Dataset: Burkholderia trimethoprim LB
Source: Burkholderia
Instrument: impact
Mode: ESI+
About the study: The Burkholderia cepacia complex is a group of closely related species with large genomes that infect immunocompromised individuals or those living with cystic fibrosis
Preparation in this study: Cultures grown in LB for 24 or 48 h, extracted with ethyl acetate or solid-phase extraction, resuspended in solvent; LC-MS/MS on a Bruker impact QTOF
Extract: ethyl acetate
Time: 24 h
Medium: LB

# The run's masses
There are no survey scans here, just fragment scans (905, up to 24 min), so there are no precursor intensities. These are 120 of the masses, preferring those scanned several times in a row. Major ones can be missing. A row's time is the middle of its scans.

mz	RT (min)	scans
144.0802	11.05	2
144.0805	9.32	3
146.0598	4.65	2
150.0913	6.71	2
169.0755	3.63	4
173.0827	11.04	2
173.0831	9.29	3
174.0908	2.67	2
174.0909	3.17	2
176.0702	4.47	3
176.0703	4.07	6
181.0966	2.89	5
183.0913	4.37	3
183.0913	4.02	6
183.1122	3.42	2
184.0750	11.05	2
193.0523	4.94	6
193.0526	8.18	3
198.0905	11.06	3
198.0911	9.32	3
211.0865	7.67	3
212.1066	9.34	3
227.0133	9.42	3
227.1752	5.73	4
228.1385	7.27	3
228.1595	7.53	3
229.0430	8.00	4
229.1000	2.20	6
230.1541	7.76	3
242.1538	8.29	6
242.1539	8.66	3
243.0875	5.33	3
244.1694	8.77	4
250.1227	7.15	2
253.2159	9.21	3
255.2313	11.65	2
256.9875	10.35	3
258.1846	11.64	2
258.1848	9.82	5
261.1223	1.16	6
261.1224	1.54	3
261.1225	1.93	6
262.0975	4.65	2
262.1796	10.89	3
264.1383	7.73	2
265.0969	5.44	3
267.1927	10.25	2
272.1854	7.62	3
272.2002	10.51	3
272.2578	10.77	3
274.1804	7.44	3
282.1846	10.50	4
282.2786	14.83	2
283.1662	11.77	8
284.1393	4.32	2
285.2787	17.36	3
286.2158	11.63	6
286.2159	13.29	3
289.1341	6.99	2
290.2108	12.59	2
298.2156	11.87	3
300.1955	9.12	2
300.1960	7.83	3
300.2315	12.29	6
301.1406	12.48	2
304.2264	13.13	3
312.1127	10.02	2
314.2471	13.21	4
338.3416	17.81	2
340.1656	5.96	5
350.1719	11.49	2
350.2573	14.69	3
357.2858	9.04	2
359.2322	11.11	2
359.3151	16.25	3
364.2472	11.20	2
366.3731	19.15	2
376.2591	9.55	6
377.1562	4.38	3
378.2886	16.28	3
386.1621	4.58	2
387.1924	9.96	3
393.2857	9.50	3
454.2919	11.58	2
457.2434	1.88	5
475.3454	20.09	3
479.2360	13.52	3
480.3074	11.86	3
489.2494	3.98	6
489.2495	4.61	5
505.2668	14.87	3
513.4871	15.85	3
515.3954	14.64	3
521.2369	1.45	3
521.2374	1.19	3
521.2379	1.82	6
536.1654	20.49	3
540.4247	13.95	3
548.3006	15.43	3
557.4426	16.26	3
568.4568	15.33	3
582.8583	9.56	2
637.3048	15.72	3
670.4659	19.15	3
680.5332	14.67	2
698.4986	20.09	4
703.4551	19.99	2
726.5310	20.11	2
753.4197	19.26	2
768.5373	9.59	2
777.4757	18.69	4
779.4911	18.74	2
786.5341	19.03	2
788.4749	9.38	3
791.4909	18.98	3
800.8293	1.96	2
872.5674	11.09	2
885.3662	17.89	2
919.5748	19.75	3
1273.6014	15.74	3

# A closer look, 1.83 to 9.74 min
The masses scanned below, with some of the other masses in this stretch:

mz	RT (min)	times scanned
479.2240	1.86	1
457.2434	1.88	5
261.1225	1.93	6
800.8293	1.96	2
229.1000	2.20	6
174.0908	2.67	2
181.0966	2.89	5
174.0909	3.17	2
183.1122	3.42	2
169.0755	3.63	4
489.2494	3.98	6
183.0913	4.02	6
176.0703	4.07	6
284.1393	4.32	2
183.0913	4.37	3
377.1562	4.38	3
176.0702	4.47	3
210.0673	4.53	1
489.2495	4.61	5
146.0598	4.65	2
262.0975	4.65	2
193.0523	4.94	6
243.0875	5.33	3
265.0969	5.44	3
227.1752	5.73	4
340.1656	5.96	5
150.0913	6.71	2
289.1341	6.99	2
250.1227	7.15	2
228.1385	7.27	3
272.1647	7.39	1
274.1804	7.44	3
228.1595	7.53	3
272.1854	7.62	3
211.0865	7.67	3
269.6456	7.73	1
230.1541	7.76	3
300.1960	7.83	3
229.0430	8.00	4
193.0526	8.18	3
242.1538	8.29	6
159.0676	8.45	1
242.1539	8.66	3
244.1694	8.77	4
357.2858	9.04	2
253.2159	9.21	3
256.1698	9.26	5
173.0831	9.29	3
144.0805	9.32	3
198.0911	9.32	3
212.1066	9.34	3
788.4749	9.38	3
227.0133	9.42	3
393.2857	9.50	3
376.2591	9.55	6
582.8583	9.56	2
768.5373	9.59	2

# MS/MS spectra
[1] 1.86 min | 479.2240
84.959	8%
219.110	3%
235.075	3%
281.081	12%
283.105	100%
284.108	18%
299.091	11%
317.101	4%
Tentatively Mabetailiamide, CC(C)C1NC(=O)C2CCCN2C(=O)C(Cc2ccc(O)cc2)NC(=O)C2CCCN2C1=O or a related isomer (C24H32N4O5, [M+Na]+). Class: Carboxylic acids and derivatives. Another ion of the same compound would help confirm this.

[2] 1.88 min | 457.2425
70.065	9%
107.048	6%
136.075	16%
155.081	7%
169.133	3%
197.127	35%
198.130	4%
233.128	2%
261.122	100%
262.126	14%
Appears at about the same time as scan 1, and together they fit one molecule, C24H32N4O5, as [M+Na]+ there and [M+H]+ here. Peaks explained: 261.122 C14H17N2O3+, 197.127 C10H17N2O2+, 136.075 C8H10NO+, 70.065 C4H8N+. Tentatively Mabetailiamide, CC(C)C1NC(=O)C2CCCN2C(=O)C(Cc2ccc(O)cc2)NC(=O)C2CCCN2C1=O or a related isomer (C24H32N4O5, [M+H]+). Class: Carboxylic acids and derivatives.

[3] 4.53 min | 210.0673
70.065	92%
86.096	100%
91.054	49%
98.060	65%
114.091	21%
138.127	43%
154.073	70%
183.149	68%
By mass alone: 91.054 C7H7+, 70.065 C4H8N+. Often a marker: 91.054 (benzyl or tropylium), 70.065 (proline immonium); isomers are possible.

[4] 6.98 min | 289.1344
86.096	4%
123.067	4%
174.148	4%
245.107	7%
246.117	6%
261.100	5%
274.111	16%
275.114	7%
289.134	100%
C19H17N2O+; most likely C19H16N2O as [M+H]+. No structure assigned. A better scan would help confirm this.

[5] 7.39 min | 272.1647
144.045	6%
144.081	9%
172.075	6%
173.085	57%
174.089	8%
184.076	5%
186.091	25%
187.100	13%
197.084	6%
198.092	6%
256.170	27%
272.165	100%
Assigned ions: 198.092 C13H12NO+, 186.091 C12H12NO+, 172.075 C11H10NO+, 144.081 C10H10N+. C17H22NO2+; most likely C17H21NO2 as [M+H]+. No structure assigned.

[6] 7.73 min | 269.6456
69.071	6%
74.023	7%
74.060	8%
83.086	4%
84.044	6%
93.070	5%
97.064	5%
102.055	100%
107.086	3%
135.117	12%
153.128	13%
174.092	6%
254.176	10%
By mass alone: 69.071 C5H9+.

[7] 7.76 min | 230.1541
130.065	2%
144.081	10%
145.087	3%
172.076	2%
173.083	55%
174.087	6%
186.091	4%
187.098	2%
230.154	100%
Assigned ions: 186.091 C12H12NO+, 144.081 C10H10N+. Tentatively 3-Methyl-2-pentyl-1H-quinolin-4-one, CCCCCc1[nH]c2ccccc2c(=O)c1C (C15H19NO, [M+H]+). Class: Quinolines and derivatives.
Structure candidates for C15H19NO [M+H]+, most likely first:
- 3-Methyl-2-pentyl-1H-quinolin-4-one, CCCCCc1[nH]c2ccccc2c(=O)c1C: 62%
- 1-Methyl-2-pentyl-4(1H)-quinolinone, CCCCCc1cc(=O)c2ccccc2n1C: 4%
- 2-methyl-3-pentyl-1H-quinolin-4-one, CCCCCc1c(C)[nH]c2ccccc2c1=O: 4%
- other: 30%

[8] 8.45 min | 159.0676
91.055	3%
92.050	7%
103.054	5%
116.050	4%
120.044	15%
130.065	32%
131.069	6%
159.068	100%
By mass alone: 130.065 C9H8N+, 116.050 C8H6N+, 103.054 C8H7+, 92.050 C6H6N+. Often a marker: 130.065 (indole methylene); isomers are possible.

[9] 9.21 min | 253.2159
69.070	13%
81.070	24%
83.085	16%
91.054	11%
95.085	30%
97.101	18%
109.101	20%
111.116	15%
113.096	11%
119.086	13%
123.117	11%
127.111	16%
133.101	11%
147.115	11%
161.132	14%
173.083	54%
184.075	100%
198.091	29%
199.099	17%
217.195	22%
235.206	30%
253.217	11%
Losses from the precursor: H2O to 235.206, 2 H2O to 217.195. By mass alone: 109.101 C8H13+, 97.101 C7H13+, 95.085 C7H11+, 83.085 C6H11+, 81.070 C6H9+.

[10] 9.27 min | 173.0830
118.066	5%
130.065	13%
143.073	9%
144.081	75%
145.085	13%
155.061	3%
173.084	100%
Losses from the precursor: CH2O to 143.073. By mass alone: 144.081 C10H10N+, 130.065 C9H8N+, 118.066 C8H8N+. Often a marker: 130.065 (indole methylene); isomers are possible.

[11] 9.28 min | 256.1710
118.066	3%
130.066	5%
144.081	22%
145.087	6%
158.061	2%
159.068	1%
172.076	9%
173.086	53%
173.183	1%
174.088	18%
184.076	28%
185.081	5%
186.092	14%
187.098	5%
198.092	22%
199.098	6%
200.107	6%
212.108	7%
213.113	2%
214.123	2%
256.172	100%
Losses from the precursor: C4H8 to 200.107. By mass alone: 144.081 C10H10N+, 130.066 C9H8N+, 118.066 C8H8N+.

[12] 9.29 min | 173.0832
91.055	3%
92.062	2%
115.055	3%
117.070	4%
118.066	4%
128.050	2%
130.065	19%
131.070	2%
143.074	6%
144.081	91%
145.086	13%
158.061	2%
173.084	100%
By mass alone: 144.081 C10H10N+, 130.065 C9H8N+. Often a marker: 130.065 (indole methylene); isomers are possible.

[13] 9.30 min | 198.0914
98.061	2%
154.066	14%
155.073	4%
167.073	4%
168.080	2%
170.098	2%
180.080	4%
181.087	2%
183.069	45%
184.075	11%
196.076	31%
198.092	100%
Fragment formulas: 180.080 C13H10N+, 168.080 C12H10N+. Ion formula C13H12NO+; adduct and structure open.

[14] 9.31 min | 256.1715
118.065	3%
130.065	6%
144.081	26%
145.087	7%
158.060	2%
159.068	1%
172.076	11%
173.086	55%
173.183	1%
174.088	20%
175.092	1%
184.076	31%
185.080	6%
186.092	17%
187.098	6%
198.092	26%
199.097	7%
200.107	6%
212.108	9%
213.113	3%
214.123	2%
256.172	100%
By mass alone: 144.081 C10H10N+, 130.065 C9H8N+, 118.065 C8H8N+.

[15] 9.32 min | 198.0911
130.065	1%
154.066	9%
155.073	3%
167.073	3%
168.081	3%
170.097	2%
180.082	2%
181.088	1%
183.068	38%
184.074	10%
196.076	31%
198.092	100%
Fragment formulas: 168.081 C12H10N+, 154.066 C11H8N+. C13H12NO+; most likely C13H11NO as [M+H]+. No structure assigned.

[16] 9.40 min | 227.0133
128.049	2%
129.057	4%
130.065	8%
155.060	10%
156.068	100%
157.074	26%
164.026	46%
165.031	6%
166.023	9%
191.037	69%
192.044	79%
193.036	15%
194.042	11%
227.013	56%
Fragments: 191.037 C10H8ClN2+, 164.026 C9H7ClN+, 130.065 C9H8N+. C10H9Cl2N2+; most likely C10H8Cl2N2 as [M+H]+. No structure assigned.
Structure candidates for C10H8Cl2N2 [M+H]+, most likely first:
- aminopyrrolnitrin, Nc1c(Cl)cccc1-c1c[nH]cc1Cl: 42%
- other: 58%

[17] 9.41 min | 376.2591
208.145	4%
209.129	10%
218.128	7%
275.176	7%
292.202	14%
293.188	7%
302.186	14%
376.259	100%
Fragment formulas: 302.186 C17H24N3O2+, 292.202 C16H26N3O2+, 209.129 C11H17N2O2+. Tentatively CC(C)(C)C(=O)Nc1cc(NC(=O)C(C)(C)C)cc(NC(=O)C(C)(C)C)c1 (C21H33N3O3, [M+H]+). Class: Benzene and substituted derivatives.
Structure candidates for C21H33N3O3 [M+H]+, most likely first:
- CC(C)(C)C(=O)Nc1cc(NC(=O)C(C)(C)C)cc(NC(=O)C(C)(C)C)c1: 70%
- other: 30%

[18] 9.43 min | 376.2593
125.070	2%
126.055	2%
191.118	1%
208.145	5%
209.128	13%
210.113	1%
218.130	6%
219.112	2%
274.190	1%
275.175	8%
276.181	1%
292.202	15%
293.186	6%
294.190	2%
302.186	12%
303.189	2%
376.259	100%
Fragment formulas: 292.202 C16H26N3O2+, 209.128 C11H17N2O2+. Likely CC(C)(C)C(=O)Nc1cc(NC(=O)C(C)(C)C)cc(NC(=O)C(C)(C)C)c1 (C21H33N3O3, [M+H]+). Class: Benzene and substituted derivatives.
Structure candidates for C21H33N3O3 [M+H]+, most likely first:
- CC(C)(C)C(=O)Nc1cc(NC(=O)C(C)(C)C)cc(NC(=O)C(C)(C)C)c1: 71%
- other: 29%

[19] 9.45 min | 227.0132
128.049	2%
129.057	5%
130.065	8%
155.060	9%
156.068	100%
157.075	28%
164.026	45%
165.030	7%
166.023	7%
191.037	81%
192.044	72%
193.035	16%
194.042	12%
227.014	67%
Fragment formulas: 191.037 C10H8ClN2+, 164.026 C9H7ClN+. C10H9Cl2N2+; most likely C10H8Cl2N2 as [M+H]+. No structure assigned.
Structure candidates for C10H8Cl2N2 [M+H]+, most likely first:
- aminopyrrolnitrin, Nc1c(Cl)cccc1-c1c[nH]cc1Cl: 42%
- other: 58%

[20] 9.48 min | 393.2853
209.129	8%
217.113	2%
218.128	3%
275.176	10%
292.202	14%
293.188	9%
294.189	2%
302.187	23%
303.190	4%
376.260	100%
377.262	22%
Appears at about the same time as scan 18, and together they fit one molecule, C21H33N3O3, as [M+H]+ there and [M+NH4]+ here. Fragment formulas: 376.260 C21H34N3O3+, 292.202 C16H26N3O2+. Tentatively CC(C)(C)C(=O)Nc1cc(NC(=O)C(C)(C)C)cc(NC(=O)C(C)(C)C)c1 (C21H33N3O3, [M+NH4]+). Class: Benzene and substituted derivatives.
Structure candidates for C21H33N3O3 [M+NH4]+, most likely first:
- CC(C)(C)C(=O)Nc1cc(NC(=O)C(C)(C)C)cc(NC(=O)C(C)(C)C)c1: 51%
- N-[3,5-bis(2-methylbutanoylamino)phenyl]-2-methylbutanamide, CCC(C)C(=O)Nc1cc(NC(=O)C(C)CC)cc(NC(=O)C(C)CC)c1: 5%
- other: 44%

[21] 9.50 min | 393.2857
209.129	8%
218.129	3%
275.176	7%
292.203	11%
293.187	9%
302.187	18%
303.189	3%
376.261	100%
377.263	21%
Appears at about the same time as scan 18, and together they fit one molecule, C21H33N3O3, as [M+H]+ there and [M+NH4]+ here. Assigned product ions: 376.261 C21H34N3O3+, 209.129 C11H17N2O2+. Tentatively CC(C)(C)C(=O)Nc1cc(NC(=O)C(C)(C)C)cc(NC(=O)C(C)(C)C)c1 (C21H33N3O3, [M+NH4]+). Class: Benzene and substituted derivatives.
Structure candidates for C21H33N3O3 [M+NH4]+, most likely first:
- CC(C)(C)C(=O)Nc1cc(NC(=O)C(C)(C)C)cc(NC(=O)C(C)(C)C)c1: 51%
- N-[3,5-bis(2-methylbutanoylamino)phenyl]-2-methylbutanamide, CCC(C)C(=O)Nc1cc(NC(=O)C(C)CC)cc(NC(=O)C(C)CC)c1: 5%
- other: 44%

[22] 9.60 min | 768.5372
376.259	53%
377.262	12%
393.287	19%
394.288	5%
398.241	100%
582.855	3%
Elutes with scan 18, and together they fit one molecule, C21H33N3O3, as [M+H]+ there and [2M+NH4]+ here. Tentatively CC(C)(C)C(=O)Nc1cc(NC(=O)C(C)(C)C)cc(NC(=O)C(C)(C)C)c1 (C21H33N3O3, [2M+NH4]+). Class: Benzene and substituted derivatives. Another ion of the same compound would help confirm this.

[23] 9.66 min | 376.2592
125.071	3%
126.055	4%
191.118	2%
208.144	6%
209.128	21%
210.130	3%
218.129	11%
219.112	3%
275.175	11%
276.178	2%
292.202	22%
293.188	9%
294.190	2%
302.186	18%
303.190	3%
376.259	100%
Fragment formulas: 302.186 C17H24N3O2+, 292.202 C16H26N3O2+, 275.175 C16H23N2O2+, 218.129 C12H16N3O+, 209.128 C11H17N2O2+, 208.144 C11H18N3O+. Likely CC(C)(C)C(=O)Nc1cc(NC(=O)C(C)(C)C)cc(NC(=O)C(C)(C)C)c1 (C21H33N3O3, [M+H]+). Class: Benzene and substituted derivatives.
Structure candidates for C21H33N3O3 [M+H]+, most likely first:
- CC(C)(C)C(=O)Nc1cc(NC(=O)C(C)(C)C)cc(NC(=O)C(C)(C)C)c1: 71%
- other: 29%

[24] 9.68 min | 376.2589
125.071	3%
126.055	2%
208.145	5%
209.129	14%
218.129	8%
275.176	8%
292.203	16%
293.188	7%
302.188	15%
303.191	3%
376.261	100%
Assigned product ions: 275.176 C16H23N2O2+, 218.129 C12H16N3O+. Likely CC(C)(C)C(=O)Nc1cc(NC(=O)C(C)(C)C)cc(NC(=O)C(C)(C)C)c1 (C21H33N3O3, [M+H]+). Class: Benzene and substituted derivatives.
Structure candidates for C21H33N3O3 [M+H]+, most likely first:
- CC(C)(C)C(=O)Nc1cc(NC(=O)C(C)(C)C)cc(NC(=O)C(C)(C)C)c1: 71%
- other: 29%

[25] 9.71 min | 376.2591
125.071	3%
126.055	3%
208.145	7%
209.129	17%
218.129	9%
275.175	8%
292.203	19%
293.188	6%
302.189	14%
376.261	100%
Fragments: 292.203 C16H26N3O2+, 275.175 C16H23N2O2+, 218.129 C12H16N3O+, 209.129 C11H17N2O2+. Likely CC(C)(C)C(=O)Nc1cc(NC(=O)C(C)(C)C)cc(NC(=O)C(C)(C)C)c1 (C21H33N3O3, [M+H]+). Class: Benzene and substituted derivatives.
Structure candidates for C21H33N3O3 [M+H]+, most likely first:
- CC(C)(C)C(=O)Nc1cc(NC(=O)C(C)(C)C)cc(NC(=O)C(C)(C)C)c1: 70%
- other: 30%

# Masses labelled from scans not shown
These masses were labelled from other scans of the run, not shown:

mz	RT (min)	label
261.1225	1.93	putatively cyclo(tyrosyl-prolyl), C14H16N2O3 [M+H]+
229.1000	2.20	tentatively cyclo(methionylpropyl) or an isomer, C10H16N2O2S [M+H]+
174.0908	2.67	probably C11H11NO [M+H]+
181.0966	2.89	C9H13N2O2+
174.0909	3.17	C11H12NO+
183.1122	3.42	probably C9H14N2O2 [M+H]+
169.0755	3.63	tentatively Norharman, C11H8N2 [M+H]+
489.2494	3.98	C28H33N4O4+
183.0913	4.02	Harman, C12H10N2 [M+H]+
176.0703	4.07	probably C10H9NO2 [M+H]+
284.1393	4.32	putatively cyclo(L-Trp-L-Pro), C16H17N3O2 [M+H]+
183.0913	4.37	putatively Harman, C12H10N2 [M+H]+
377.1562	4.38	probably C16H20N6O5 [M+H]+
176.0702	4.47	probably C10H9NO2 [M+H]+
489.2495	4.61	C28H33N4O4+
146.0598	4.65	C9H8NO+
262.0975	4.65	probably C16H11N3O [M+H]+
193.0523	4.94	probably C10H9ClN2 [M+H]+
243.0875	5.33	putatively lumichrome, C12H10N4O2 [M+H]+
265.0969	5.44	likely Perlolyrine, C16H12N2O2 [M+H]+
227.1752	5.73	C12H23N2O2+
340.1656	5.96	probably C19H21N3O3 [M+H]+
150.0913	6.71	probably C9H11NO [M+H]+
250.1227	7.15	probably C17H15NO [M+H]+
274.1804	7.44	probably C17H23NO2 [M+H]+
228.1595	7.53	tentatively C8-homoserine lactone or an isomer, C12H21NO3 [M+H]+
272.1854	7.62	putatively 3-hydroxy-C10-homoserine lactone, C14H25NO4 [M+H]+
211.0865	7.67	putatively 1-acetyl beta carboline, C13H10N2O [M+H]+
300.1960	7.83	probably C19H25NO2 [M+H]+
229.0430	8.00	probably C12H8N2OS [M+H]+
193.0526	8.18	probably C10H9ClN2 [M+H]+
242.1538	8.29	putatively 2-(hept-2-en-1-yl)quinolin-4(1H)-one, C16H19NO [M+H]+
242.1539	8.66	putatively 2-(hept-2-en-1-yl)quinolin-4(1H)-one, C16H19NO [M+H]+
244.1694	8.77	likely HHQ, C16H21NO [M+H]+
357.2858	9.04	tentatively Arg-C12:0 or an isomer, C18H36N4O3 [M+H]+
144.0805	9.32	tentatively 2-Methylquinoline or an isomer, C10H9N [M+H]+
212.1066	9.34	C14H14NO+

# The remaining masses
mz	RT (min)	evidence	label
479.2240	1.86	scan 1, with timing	probably [M+Na]+ of the molecule that gives 457.2434 (tentatively Mabetailiamide or an isomer)
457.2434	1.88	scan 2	tentatively Mabetailiamide or an isomer, C24H32N4O5 [M+H]+
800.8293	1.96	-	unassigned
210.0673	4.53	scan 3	unassigned
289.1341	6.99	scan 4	probably C19H16N2O [M+H]+
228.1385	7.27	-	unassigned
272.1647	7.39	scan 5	probably C17H21NO2 [M+H]+
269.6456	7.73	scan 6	unassigned
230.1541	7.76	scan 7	tentatively 3-Methyl-2-pentyl-1H-quinolin-4-one, C15H19NO [M+H]+
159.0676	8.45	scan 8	unassigned
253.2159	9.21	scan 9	unassigned
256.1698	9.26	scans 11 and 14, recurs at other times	unassigned (perhaps background, or a peak's tail)
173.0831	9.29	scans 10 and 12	unassigned
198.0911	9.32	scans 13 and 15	probably C13H11NO [M+H]+
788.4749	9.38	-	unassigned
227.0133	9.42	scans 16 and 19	probably C10H8Cl2N2 [M+H]+
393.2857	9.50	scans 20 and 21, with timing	probably [M+NH4]+ of the molecule that gives 376.2591 (C21H33N3O3), usually a lab contaminant
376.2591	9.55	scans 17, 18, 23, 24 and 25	likely CC(C)(C)C(=O)Nc1cc(NC(=O)C(C)(C)C)cc(NC(=O)C(C)(C)C)c1, C21H33N3O3 [M+H]+, usually a lab contaminant
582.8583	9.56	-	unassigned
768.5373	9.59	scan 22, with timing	probably [2M+NH4]+ of the molecule that gives 376.2591 (C21H33N3O3), usually a lab contaminant

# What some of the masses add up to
- At 1.88 min, 2 masses probably come from one molecule, tentatively Mabetailiamide or an isomer (C24H32N4O5): 457.2434 [M+H]+ and 479.2240 [M+Na]+.
- At 9.55 min, 3 masses probably come from one molecule, likely CC(C)(C)C(=O)Nc1cc(NC(=O)C(C)(C)C)cc(NC(=O)C(C)(C)C)c1 (C21H33N3O3), usually a lab contaminant: 376.2591 [M+H]+, 393.2857 [M+NH4]+ and 768.5373 [2M+NH4]+.